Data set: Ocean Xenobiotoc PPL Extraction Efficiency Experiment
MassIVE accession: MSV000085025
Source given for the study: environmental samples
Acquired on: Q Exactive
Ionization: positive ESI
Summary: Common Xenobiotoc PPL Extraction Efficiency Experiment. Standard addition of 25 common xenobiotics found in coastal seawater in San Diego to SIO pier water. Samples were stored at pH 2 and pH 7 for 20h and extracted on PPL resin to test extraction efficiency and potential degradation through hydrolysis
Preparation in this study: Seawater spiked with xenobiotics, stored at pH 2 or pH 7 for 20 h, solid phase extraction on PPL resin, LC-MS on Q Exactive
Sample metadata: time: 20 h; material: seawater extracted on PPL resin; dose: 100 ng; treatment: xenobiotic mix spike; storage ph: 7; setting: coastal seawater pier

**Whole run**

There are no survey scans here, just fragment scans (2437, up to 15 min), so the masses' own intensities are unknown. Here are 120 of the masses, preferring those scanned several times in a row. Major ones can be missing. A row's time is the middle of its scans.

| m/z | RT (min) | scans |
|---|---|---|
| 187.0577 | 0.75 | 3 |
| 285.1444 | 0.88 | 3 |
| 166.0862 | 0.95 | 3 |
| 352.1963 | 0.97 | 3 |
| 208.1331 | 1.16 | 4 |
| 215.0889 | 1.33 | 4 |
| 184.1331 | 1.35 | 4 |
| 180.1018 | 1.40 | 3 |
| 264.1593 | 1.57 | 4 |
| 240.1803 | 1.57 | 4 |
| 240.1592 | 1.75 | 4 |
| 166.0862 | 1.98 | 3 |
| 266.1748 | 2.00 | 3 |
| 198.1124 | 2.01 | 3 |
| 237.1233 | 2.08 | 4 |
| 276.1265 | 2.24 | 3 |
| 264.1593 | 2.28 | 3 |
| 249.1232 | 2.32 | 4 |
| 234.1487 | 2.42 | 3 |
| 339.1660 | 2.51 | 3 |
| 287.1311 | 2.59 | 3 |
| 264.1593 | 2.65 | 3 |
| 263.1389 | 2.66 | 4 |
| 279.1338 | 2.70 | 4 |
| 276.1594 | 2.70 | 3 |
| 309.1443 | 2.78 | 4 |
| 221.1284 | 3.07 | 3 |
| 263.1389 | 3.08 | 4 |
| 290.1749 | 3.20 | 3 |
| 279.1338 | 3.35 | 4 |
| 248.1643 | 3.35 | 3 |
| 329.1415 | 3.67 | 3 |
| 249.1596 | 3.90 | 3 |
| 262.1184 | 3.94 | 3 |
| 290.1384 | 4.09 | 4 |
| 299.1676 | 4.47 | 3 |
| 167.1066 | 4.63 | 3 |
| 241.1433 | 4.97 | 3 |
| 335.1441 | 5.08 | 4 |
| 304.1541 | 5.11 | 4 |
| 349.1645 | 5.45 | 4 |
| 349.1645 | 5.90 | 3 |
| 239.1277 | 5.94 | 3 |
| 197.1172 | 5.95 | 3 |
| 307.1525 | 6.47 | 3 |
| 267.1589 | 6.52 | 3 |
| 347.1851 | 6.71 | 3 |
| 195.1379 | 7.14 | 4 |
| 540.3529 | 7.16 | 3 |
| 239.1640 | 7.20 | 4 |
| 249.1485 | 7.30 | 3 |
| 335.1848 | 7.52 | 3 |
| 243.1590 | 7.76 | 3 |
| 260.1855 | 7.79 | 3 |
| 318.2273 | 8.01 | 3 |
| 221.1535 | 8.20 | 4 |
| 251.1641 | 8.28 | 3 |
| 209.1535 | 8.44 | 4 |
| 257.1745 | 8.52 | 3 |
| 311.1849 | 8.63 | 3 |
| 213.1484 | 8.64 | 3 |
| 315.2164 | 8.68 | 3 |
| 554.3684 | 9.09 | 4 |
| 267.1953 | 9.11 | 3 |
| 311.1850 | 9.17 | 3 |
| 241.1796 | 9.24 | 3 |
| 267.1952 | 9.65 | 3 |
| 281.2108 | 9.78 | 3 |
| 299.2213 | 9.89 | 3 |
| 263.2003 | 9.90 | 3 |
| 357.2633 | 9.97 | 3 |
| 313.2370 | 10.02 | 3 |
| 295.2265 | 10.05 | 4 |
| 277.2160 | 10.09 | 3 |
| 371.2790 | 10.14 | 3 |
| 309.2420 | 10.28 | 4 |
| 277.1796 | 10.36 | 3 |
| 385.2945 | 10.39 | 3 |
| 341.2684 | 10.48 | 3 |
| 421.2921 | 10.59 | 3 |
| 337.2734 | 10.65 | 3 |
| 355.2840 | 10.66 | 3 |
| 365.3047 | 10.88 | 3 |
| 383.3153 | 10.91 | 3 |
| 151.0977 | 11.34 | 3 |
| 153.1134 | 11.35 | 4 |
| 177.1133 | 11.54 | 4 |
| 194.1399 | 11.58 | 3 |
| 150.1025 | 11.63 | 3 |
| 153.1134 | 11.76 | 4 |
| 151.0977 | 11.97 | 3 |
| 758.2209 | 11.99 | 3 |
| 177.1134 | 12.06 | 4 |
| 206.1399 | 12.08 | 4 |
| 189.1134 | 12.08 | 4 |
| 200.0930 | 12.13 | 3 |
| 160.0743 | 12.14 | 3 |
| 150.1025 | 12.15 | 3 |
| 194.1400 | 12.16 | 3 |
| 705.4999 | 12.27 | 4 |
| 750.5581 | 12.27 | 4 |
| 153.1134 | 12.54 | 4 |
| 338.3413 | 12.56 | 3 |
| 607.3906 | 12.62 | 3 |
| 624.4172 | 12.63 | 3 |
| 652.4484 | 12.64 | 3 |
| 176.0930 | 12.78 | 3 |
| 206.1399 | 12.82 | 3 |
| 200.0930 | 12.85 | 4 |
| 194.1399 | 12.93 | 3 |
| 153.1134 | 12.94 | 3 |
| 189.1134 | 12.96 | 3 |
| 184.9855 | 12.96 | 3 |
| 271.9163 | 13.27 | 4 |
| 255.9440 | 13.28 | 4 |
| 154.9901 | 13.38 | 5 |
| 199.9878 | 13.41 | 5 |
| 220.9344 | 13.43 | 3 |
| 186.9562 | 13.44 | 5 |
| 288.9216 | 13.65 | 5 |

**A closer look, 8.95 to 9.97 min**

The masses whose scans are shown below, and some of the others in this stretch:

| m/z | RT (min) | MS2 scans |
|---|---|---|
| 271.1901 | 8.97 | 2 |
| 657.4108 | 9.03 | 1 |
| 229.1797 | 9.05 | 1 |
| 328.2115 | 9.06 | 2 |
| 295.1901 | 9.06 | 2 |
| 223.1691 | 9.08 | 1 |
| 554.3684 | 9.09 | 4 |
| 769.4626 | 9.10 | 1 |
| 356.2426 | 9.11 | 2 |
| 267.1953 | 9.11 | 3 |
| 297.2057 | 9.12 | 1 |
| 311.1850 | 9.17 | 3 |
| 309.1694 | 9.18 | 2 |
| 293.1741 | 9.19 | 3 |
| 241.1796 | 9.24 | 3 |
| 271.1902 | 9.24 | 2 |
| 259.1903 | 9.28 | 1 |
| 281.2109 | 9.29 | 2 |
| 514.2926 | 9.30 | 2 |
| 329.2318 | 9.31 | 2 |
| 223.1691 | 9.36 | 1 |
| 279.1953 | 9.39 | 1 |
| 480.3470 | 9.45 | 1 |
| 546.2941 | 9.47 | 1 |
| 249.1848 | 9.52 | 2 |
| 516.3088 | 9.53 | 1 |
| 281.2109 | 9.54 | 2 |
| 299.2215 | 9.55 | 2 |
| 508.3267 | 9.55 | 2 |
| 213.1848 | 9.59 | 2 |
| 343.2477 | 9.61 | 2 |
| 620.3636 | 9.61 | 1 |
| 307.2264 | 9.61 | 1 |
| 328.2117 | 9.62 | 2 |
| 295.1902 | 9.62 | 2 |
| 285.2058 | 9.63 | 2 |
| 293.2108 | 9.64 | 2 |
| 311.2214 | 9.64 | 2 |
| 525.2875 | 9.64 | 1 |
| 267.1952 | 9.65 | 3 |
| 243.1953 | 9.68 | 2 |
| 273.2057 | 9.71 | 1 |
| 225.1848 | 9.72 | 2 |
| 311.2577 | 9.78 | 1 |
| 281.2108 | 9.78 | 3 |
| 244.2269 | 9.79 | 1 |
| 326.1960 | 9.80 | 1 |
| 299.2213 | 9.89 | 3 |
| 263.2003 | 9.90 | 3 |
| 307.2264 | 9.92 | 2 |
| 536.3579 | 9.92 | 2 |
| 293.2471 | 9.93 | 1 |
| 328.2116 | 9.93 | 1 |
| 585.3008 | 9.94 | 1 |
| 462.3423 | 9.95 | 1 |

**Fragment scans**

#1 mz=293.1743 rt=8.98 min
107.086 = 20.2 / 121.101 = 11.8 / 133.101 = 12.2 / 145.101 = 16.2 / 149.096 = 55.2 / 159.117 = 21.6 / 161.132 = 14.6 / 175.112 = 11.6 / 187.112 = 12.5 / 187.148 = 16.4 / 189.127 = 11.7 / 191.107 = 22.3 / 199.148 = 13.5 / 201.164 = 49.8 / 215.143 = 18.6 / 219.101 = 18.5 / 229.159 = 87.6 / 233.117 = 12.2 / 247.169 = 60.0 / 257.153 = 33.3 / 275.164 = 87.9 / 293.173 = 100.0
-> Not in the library, but it fragments like parthenolide (C=C1C(=O)OC2C1CCC(C)=CCCC1(C)OC21) offset by +44.0262 = +C2H4O. So [M+H]+ of C17H24O4. The scaffold is a hypothesis.
Peak assignments: 107.086 = C8H11+; 145.101 = C11H13+; 149.096 = C10H13O+; 159.117 = C12H15+; 161.132 = C12H17+; 175.112 = C12H15O+; 187.112 = C13H15O+; 187.148 = C14H19+; 189.127 = C13H17O+; 191.107 = C12H15O2+; 215.143 = C15H19O+; 219.101 = C13H15O3+; 229.159 = C16H21O+; 233.117 = C14H17O3+; 247.169 = C16H23O2+; 257.153 = C17H21O2+; 275.164 = C17H23O3+; 293.173 = C17H25O4+ (precursor)

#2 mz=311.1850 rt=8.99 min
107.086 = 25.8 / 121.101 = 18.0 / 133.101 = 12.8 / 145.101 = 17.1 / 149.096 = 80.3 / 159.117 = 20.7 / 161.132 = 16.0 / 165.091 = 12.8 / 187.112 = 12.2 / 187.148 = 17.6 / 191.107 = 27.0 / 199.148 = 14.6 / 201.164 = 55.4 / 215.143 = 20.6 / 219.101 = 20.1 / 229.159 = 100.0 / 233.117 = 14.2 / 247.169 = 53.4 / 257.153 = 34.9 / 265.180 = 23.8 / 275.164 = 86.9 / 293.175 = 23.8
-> Composition C17H27O5+; not identified further. Confidence 1.00.
Peak assignments: 107.086 = C8H11+; 145.101 = C11H13+; 149.096 = C10H13O+; 159.117 = C12H15+; 161.132 = C12H17+; 165.091 = C10H13O2+; 187.148 = C14H19+; 191.107 = C12H15O2+; 199.148 = C15H19+; 201.164 = C15H21+; 215.143 = C15H19O+; 229.159 = C16H21O+; 233.117 = C14H17O3+; 247.169 = C16H23O2+; 257.153 = C17H21O2+; 265.180 = C16H25O3+; 275.164 = C17H23O3+; 293.175 = C17H25O4+

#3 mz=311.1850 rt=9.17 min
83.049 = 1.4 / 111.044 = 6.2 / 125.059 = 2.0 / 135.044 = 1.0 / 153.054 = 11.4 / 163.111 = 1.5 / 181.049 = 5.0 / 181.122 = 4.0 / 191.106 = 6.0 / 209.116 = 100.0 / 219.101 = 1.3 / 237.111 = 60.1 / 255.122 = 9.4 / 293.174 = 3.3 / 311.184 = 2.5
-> Composition C17H27O5+; not identified further. This scan alone may not settle the call.

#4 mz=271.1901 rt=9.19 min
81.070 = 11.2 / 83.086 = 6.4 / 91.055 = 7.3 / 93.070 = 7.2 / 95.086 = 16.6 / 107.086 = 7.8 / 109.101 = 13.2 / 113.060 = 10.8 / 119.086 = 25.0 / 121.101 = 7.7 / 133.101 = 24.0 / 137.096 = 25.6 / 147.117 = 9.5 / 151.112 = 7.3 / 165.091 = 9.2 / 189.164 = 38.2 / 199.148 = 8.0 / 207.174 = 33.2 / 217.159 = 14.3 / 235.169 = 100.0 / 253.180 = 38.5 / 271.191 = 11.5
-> Ion C15H27O4+, likely [M+H]+ of C15H26O4; structure open. Confidence 0.84.
Peak assignments: 81.070 = C6H9+; 83.086 = C6H11+; 91.055 = C7H7+; 93.070 = C7H9+; 95.086 = C7H11+; 107.086 = C8H11+; 109.101 = C8H13+; 113.060 = C6H9O2+; 119.086 = C9H11+; 137.096 = C9H13O+; 147.117 = C11H15+; 151.112 = C10H15O+; 189.164 = C14H21+; 199.148 = C15H19+; 207.174 = C14H23O+; 217.159 = C15H21O+; 235.169 = C15H23O2+; 253.180 = C15H25O3+; 271.191 = C15H27O4+ (precursor)

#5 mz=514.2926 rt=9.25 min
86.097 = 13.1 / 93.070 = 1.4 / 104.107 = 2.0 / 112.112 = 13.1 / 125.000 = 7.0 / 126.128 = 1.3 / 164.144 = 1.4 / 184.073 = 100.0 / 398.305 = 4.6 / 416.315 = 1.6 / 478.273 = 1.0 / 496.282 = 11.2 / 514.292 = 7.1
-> Tentatively the lipid LPC 18:5 (C26H44NO7P, [M+H]+). Confidence 0.62.
Peak assignments: 86.097 = C5H12N+; 112.112 = C7H14N+; 125.000 = C2H6O4P+; 184.073 = C5H15NO4P+; 496.282 = C26H43NO6P+; 514.292 = C26H45NO7P+ (precursor)

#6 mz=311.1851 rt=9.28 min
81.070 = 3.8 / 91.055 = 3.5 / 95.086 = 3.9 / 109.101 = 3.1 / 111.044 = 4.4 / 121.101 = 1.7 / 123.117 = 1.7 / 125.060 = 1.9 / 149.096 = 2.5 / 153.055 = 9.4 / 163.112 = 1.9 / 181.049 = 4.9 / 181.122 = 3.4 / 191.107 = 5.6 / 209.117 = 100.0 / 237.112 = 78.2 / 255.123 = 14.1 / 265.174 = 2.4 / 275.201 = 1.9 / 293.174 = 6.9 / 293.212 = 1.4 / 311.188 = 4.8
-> Ion formula probably C17H27O5+. Confidence 0.89.
Peak assignments: 111.044 = C6H7O2+; 153.055 = C8H9O3+; 181.049 = C9H9O4+; 191.107 = C12H15O2+; 209.117 = C12H17O3+; 237.112 = C13H17O4+; 255.123 = C13H19O5+; 311.188 = C17H27O5+ (precursor)

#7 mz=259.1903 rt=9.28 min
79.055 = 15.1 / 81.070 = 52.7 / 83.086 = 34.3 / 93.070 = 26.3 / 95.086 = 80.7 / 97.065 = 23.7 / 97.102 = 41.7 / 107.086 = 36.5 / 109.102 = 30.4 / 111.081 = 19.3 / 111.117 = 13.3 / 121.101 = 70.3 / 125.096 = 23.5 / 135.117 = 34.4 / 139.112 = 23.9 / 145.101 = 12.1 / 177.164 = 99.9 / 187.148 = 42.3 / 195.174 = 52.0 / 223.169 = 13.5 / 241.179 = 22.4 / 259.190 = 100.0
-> Likely Tetradecanedioic acid, O=C(O)CCCCCCCCCCCCC(=O)O or a close isomer (C14H26O4, [M+H]+). Confidence 0.70.
Peak assignments: 79.055 = C6H7+; 81.070 = C6H9+; 83.086 = C6H11+; 93.070 = C7H9+; 95.086 = C7H11+; 97.065 = C6H9O+; 97.102 = C7H13+; 107.086 = C8H11+; 109.102 = C8H13+; 111.081 = C7H11O+; 111.117 = C8H15+; 125.096 = C8H13O+; 135.117 = C10H15+; 139.112 = C9H15O+; 145.101 = C11H13+; 177.164 = C13H21+; 187.148 = C14H19+; 195.174 = C13H23O+; 223.169 = C14H23O2+; 241.179 = C14H25O3+; 259.190 = C14H27O4+ (precursor)

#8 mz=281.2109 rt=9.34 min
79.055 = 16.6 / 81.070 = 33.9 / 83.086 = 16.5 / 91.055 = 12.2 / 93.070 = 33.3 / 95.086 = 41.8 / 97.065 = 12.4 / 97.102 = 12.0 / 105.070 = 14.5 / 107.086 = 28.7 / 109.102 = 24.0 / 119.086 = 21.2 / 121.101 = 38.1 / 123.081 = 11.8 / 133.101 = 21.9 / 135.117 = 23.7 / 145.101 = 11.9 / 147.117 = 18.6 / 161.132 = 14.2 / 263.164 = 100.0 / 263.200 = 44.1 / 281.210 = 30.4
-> Composition C17H29O3+; not identified further. Confidence 1.00.
Peak assignments: 79.055 = C6H7+; 81.070 = C6H9+; 83.086 = C6H11+; 91.055 = C7H7+; 93.070 = C7H9+; 95.086 = C7H11+; 97.065 = C6H9O+; 97.102 = C7H13+; 105.070 = C8H9+; 107.086 = C8H11+; 109.102 = C8H13+; 119.086 = C9H11+; 123.081 = C8H11O+; 135.117 = C10H15+; 145.101 = C11H13+; 147.117 = C11H15+; 161.132 = C12H17+; 263.200 = C17H27O2+; 281.210 = C17H29O3+ (precursor)

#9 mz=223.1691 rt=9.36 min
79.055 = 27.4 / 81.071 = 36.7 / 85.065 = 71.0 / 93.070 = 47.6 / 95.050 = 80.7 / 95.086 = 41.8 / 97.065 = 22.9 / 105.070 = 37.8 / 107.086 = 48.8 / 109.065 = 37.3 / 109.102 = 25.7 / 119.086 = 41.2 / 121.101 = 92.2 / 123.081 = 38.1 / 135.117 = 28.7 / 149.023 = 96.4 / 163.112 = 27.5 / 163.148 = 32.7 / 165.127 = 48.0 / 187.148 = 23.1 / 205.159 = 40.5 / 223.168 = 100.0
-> Appears at about the same time as scan 7, and together they fit one molecule, C14H26O4, as [M+H]+ there and [M+H-2H2O]+ here. The ion is then C14H23O2+.
Peak assignments: 79.055 = C6H7+; 81.071 = C6H9+; 85.065 = C5H9O+; 93.070 = C7H9+; 95.050 = C6H7O+; 95.086 = C7H11+; 97.065 = C6H9O+; 105.070 = C8H9+; 107.086 = C8H11+; 109.065 = C7H9O+; 109.102 = C8H13+; 119.086 = C9H11+; 123.081 = C8H11O+; 135.117 = C10H15+; 163.112 = C11H15O+; 163.148 = C12H19+; 165.127 = C11H17O+; 187.148 = C14H19+; 205.159 = C14H21O+; 223.168 = C14H23O2+ (precursor)

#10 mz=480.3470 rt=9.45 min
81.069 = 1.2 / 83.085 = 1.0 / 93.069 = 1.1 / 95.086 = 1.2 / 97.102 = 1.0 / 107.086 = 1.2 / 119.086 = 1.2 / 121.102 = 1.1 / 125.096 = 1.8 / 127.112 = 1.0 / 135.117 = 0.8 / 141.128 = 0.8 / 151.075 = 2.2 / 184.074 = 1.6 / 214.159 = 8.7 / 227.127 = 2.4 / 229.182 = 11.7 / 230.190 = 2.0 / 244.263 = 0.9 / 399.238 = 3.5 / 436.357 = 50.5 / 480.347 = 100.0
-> Ion formula probably C31H46NO3+. Confidence 0.67.
Peak assignments: 151.075 = C9H11O2+; 214.159 = C15H20N+; 229.182 = C16H23N+•; 436.357 = C30H46NO+; 480.347 = C31H46NO3+ (precursor)
Ranked candidates for C31H45NO3 [M+H]+: 0.27 CC1(C)CCC2(C(=O)O)CCC3(C)C(=CCC4C5(C)Cc6cnoc6C(C)(C)C5CCC43C)C2C1; 0.14 CC1CCC2(C(=O)O)CCC3(C)C(=CCC4C5(C)Cc6cnoc6C(C)(C)C5CCC43C)C2C1C; 0.59 none of these

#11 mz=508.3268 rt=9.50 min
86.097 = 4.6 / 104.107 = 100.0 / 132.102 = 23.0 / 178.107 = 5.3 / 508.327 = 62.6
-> Likely CCC=CCC=CCC=CCC=CCC=CCC(=O)OCC(O)COC(OCC[N+](C)(C)C)C(=O)[O-] or a close isomer (C28H45NO7, [M+H]+). Confidence 0.71.
Peak assignments: 86.097 = C5H12N+; 104.107 = C5H14NO+; 132.102 = C6H14NO2+; 178.107 = C7H16NO4+; 508.327 = C28H46NO7+ (precursor)

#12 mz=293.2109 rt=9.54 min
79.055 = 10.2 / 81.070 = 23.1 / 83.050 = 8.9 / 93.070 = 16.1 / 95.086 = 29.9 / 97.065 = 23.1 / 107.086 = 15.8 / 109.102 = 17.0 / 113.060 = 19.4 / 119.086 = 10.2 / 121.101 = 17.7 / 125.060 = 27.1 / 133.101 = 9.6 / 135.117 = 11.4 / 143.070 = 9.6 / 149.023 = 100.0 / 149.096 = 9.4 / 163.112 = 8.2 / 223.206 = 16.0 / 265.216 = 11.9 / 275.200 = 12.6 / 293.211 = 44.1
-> Composition C18H29O3+; not identified further. Confidence 1.00.
Peak assignments: 79.055 = C6H7+; 81.070 = C6H9+; 83.050 = C5H7O+; 93.070 = C7H9+; 95.086 = C7H11+; 97.065 = C6H9O+; 107.086 = C8H11+; 109.102 = C8H13+; 113.060 = C6H9O2+; 119.086 = C9H11+; 125.060 = C7H9O2+; 135.117 = C10H15+; 143.070 = C7H11O3+; 149.096 = C10H13O+; 163.112 = C11H15O+; 223.206 = C15H27O+; 265.216 = C17H29O2+; 275.200 = C18H27O2+; 293.211 = C18H29O3+ (precursor)

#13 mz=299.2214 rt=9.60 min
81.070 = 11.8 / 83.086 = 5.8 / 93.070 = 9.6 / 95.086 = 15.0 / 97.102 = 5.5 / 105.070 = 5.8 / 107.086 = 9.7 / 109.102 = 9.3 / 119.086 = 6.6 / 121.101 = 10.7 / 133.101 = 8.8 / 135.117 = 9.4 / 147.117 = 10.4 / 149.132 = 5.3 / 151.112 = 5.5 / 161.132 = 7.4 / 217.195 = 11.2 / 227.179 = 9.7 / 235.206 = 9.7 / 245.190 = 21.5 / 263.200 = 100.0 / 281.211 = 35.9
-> Composition C17H31O4+; not identified further. Confidence 1.00.
Peak assignments: 81.070 = C6H9+; 83.086 = C6H11+; 93.070 = C7H9+; 95.086 = C7H11+; 97.102 = C7H13+; 105.070 = C8H9+; 107.086 = C8H11+; 109.102 = C8H13+; 119.086 = C9H11+; 135.117 = C10H15+; 147.117 = C11H15+; 149.132 = C11H17+; 151.112 = C10H15O+; 161.132 = C12H17+; 217.195 = C16H25+; 227.179 = C17H23+; 235.206 = C16H27O+; 245.190 = C17H25O+; 263.200 = C17H27O2+; 281.211 = C17H29O3+

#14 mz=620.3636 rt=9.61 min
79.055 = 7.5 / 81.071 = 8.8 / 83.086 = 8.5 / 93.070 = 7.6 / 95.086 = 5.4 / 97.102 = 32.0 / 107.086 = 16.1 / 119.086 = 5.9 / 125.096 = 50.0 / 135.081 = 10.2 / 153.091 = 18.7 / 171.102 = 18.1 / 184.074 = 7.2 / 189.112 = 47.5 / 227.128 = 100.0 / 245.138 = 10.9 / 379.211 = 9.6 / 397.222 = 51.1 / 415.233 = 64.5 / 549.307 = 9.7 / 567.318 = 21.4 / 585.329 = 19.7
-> Ion formula probably C30H54NO12+.
Peak assignments: 79.055 = C6H7+; 81.071 = C6H9+; 83.086 = C6H11+; 93.070 = C7H9+; 95.086 = C7H11+; 97.102 = C7H13+; 107.086 = C8H11+; 119.086 = C9H11+; 125.096 = C8H13O+; 135.081 = C9H11O+; 153.091 = C9H13O2+; 171.102 = C9H15O3+; 189.112 = C9H17O4+; 227.128 = C12H19O4+; 245.138 = C12H21O5+; 397.222 = C21H33O7+; 415.233 = C21H35O8+; 549.307 = C30H45O9+; 567.318 = C30H47O10+; 585.329 = C30H49O11+

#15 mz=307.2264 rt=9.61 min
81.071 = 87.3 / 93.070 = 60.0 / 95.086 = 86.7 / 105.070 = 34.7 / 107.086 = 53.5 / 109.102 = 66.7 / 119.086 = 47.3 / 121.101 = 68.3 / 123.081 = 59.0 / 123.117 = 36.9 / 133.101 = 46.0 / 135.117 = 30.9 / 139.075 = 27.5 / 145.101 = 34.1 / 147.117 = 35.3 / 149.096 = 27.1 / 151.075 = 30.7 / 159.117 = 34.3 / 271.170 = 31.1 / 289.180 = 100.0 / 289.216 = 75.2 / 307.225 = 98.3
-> Composition C19H31O3+; not identified further. Confidence 1.00.
Peak assignments: 81.071 = C6H9+; 93.070 = C7H9+; 95.086 = C7H11+; 105.070 = C8H9+; 107.086 = C8H11+; 109.102 = C8H13+; 119.086 = C9H11+; 123.081 = C8H11O+; 123.117 = C9H15+; 135.117 = C10H15+; 139.075 = C8H11O2+; 145.101 = C11H13+; 147.117 = C11H15+; 149.096 = C10H13O+; 151.075 = C9H11O2+; 159.117 = C12H15+; 289.216 = C19H29O2+; 307.225 = C19H31O3+ (precursor)

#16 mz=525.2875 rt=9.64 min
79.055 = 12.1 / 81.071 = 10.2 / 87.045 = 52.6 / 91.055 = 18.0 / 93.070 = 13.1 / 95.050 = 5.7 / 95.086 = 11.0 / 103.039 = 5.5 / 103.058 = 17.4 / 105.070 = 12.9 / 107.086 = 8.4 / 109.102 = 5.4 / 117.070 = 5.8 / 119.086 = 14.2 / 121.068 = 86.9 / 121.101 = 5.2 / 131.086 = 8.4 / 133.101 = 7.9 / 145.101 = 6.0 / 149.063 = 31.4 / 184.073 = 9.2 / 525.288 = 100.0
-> Tentative formulas, best first: C28H45O7S+ 0.84. The first would be C28H44O7S as [M+H]+. Under C28H45O7S+: fragments: 149.063 C6H13O2S+, 145.101 C11H13+, 131.086 C10H11+, 121.068 C5H13OS+, 119.086 C9H11+, 117.070 C9H9+, 109.102 C8H13+, 107.086 C8H11+, 105.070 C8H9+, 103.058 C5H11S+, 103.039 C4H7O3+, 95.086 C7H11+, 95.050 C6H7O+, 93.070 C7H9+, 91.055 C7H7+, 87.045 C4H7O2+, 81.071 C6H9+, 79.055 C6H7+.

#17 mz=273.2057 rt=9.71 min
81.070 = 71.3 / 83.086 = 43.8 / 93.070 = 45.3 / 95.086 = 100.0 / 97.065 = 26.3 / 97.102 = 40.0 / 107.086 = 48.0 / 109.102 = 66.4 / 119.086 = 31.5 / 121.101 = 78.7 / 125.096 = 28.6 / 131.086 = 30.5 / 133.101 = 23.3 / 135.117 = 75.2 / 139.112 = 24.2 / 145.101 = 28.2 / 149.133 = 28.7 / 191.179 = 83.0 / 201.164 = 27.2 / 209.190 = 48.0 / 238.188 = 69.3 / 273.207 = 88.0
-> Tentatively Pentadecanedioic acid, O=C(O)CCCCCCCCCCCCCC(=O)O or a related isomer (C15H28O4, [M+H]+). Confidence 0.50.
Peak assignments: 81.070 = C6H9+; 83.086 = C6H11+; 93.070 = C7H9+; 95.086 = C7H11+; 97.065 = C6H9O+; 97.102 = C7H13+; 107.086 = C8H11+; 109.102 = C8H13+; 119.086 = C9H11+; 125.096 = C8H13O+; 131.086 = C10H11+; 135.117 = C10H15+; 139.112 = C9H15O+; 145.101 = C11H13+; 149.133 = C11H17+; 191.179 = C14H23+; 201.164 = C15H21+; 209.190 = C14H25O+; 273.207 = C15H29O4+ (precursor)
Ranked candidates for C15H28O4 [M+H]+: 0.41 Pentadecanedioic acid, O=C(O)CCCCCCCCCCCCCC(=O)O; 0.59 none of these

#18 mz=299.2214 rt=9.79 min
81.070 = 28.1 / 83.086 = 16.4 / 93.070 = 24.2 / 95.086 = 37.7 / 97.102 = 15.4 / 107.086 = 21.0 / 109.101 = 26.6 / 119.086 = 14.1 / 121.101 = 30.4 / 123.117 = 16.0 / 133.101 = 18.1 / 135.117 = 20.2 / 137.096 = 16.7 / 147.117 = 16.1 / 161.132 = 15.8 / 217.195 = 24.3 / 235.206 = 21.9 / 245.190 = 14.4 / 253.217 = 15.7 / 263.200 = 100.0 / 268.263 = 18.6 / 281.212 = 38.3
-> Composition C17H31O4+; not identified further. Confidence 1.00.
Peak assignments: 81.070 = C6H9+; 83.086 = C6H11+; 93.070 = C7H9+; 95.086 = C7H11+; 97.102 = C7H13+; 107.086 = C8H11+; 109.101 = C8H13+; 119.086 = C9H11+; 123.117 = C9H15+; 135.117 = C10H15+; 137.096 = C9H13O+; 147.117 = C11H15+; 161.132 = C12H17+; 217.195 = C16H25+; 235.206 = C16H27O+; 245.190 = C17H25O+; 253.217 = C16H29O2+; 263.200 = C17H27O2+; 281.212 = C17H29O3+

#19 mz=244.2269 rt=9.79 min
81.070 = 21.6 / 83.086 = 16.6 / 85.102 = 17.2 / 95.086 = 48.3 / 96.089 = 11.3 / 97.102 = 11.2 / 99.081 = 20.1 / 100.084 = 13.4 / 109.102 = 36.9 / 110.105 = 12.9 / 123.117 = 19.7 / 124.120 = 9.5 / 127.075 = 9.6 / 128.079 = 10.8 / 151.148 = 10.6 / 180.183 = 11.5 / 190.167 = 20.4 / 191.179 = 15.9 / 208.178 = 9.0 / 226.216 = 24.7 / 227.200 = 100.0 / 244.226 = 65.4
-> Tentatively N-lauroylethanolamine, CCCCCCCCCCCC(=O)NCCO or a related isomer (C14H29NO2, [M+H]+). Confidence 0.68.
Peak assignments: 81.070 = C6H9+; 83.086 = C6H11+; 85.102 = C6H13+; 95.086 = C7H11+; 97.102 = C7H13+; 99.081 = C6H11O+; 109.102 = C8H13+; 123.117 = C9H15+; 127.075 = C7H11O2+; 151.148 = C11H19+; 191.179 = C14H23+; 226.216 = C14H28NO+; 227.200 = C14H27O2+; 244.226 = C14H30NO2+ (precursor)

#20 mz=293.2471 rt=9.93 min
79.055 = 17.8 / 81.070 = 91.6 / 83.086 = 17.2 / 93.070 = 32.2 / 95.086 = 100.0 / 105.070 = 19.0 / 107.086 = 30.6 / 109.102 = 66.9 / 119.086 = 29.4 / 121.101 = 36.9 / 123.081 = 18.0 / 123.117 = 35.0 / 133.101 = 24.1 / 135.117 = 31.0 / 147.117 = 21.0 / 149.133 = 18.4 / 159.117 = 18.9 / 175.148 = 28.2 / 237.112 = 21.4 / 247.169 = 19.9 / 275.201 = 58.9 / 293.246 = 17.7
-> Composition C19H33O2+; not identified further. This scan alone may not settle the call. Confidence 0.98.
Peak assignments: 79.055 = C6H7+; 81.070 = C6H9+; 83.086 = C6H11+; 93.070 = C7H9+; 95.086 = C7H11+; 105.070 = C8H9+; 107.086 = C8H11+; 109.102 = C8H13+; 119.086 = C9H11+; 123.081 = C8H11O+; 123.117 = C9H15+; 135.117 = C10H15+; 147.117 = C11H15+; 149.133 = C11H17+; 159.117 = C12H15+; 175.148 = C13H19+; 293.246 = C19H33O2+ (precursor)

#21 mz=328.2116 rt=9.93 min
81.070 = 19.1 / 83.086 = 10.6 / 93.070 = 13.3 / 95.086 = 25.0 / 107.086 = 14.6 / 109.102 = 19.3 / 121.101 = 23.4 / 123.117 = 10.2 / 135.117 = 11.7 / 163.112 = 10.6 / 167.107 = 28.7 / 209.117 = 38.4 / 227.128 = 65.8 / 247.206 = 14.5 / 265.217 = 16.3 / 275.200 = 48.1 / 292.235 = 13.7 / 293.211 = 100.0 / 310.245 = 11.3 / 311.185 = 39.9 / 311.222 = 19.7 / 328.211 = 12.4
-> Ion formula probably C17H30NO5+. Confidence 0.83.
Peak assignments: 81.070 = C6H9+; 83.086 = C6H11+; 93.070 = C7H9+; 95.086 = C7H11+; 107.086 = C8H11+; 109.102 = C8H13+; 123.117 = C9H15+; 135.117 = C10H15+; 163.112 = C11H15O+; 167.107 = C10H15O2+; 209.117 = C12H17O3+; 227.128 = C12H19O4+; 311.185 = C17H27O5+; 328.211 = C17H30NO5+ (precursor)

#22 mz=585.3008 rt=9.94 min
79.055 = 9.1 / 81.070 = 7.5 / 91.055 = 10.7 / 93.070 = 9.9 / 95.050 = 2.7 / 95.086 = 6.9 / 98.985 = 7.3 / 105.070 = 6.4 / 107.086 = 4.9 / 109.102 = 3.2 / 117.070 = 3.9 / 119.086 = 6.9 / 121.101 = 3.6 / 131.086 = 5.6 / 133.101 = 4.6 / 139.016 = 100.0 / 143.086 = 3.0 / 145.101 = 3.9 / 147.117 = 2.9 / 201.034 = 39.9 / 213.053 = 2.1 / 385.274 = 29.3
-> By mass alone: 131.086 C10H11+, 119.086 C9H11+, 105.070 C8H9+, 95.086 C7H11+, 93.070 C7H9+, 91.055 C7H7+, 81.070 C6H9+.

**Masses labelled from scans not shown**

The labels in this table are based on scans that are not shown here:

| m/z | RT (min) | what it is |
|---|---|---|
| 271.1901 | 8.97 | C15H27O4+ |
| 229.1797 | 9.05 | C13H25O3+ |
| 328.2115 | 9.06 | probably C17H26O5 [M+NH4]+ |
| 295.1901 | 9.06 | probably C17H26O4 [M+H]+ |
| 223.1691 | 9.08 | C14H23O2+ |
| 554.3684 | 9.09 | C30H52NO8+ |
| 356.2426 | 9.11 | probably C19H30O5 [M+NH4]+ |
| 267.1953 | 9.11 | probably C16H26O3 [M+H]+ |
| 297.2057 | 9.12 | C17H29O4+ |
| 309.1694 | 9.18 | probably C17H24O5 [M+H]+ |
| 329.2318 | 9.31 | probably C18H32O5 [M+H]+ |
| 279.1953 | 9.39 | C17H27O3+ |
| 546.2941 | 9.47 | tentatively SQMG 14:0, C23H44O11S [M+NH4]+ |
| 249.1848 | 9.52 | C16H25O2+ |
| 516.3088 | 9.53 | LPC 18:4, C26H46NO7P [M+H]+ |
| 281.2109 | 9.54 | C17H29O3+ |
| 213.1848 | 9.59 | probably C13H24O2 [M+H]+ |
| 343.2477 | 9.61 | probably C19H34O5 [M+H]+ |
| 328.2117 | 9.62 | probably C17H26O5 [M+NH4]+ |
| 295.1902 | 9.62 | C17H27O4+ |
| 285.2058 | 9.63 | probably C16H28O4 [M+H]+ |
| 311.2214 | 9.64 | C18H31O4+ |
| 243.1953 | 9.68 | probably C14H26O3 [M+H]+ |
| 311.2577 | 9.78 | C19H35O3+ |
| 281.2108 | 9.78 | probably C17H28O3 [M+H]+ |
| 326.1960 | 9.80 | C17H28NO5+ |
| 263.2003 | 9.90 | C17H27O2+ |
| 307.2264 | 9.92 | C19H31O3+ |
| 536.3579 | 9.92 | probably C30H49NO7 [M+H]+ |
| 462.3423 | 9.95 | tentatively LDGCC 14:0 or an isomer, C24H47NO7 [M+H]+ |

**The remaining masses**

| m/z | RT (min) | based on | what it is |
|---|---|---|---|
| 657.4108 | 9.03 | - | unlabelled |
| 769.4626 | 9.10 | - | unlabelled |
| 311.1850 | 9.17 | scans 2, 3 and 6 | C17H27O5+ |
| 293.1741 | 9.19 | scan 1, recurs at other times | probably C17H24O4 [M+H]+ (perhaps background, or a peak's tail) |
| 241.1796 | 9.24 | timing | probably [M+H-H2O]+ of the molecule that gives 259.1903 (likely Tetradecanedioic acid or an isomer) |
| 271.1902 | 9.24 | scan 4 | probably C15H26O4 [M+H]+ |
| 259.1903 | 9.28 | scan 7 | likely Tetradecanedioic acid or an isomer, C14H26O4 [M+H]+ |
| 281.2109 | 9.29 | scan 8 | C17H29O3+ |
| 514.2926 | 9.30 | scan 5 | tentatively LPC 18:5, C26H44NO7P [M+H]+ |
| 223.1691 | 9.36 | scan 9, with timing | probably [M+H-2H2O]+ of the molecule that gives 259.1903 (likely Tetradecanedioic acid or an isomer) |
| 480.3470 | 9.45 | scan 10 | tentatively C31H46NO3+ |
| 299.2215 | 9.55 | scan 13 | C17H31O4+ |
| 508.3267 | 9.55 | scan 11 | likely CCC=CCC=CCC=CCC=CCC=CCC(=O)OCC(O)COC(OCC[N+](C)(C)C)C(=O)[O-] or an isomer, C28H45NO7 [M+H]+ |
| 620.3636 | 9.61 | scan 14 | tentatively C30H54NO12+ |
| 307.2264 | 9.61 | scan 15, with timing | probably [M+H-2H2O]+ of the molecule that gives 343.2477 (C19H34O5) |
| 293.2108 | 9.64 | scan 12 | C18H29O3+ |
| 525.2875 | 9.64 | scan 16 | unlabelled |
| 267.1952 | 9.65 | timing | probably [M+H-H2O]+ of the molecule that gives 285.2058 (C16H28O4) |
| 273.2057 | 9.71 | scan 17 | tentatively Pentadecanedioic acid or an isomer, C15H28O4 [M+H]+ |
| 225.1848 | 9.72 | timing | probably [M+H-H2O]+ of the molecule that gives 243.1953 (C14H26O3) |
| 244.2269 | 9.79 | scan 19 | tentatively N-lauroylethanolamine or an isomer, C14H29NO2 [M+H]+ |
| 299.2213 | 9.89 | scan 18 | C17H31O4+ |
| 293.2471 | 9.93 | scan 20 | probably C19H33O2+ |
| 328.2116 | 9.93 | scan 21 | tentatively C17H30NO5+ |
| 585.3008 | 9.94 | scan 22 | unlabelled |

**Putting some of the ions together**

- At 9.28 min, 3 masses probably come from one molecule, likely Tetradecanedioic acid or an isomer (C14H26O4): 259.1903 [M+H]+, 241.1796 [M+H-H2O]+ and 223.1691 [M+H-2H2O]+.
- At 9.61 min, 2 masses probably come from one molecule, C19H34O5: 343.2477 [M+H]+ and 307.2264 [M+H-2H2O]+.
- At 9.63 min, 2 masses probably come from one molecule, C16H28O4: 285.2058 [M+H]+ and 267.1952 [M+H-H2O]+.
- At 9.68 min, 2 masses probably come from one molecule, C14H26O3: 243.1953 [M+H]+ and 225.1848 [M+H-H2O]+.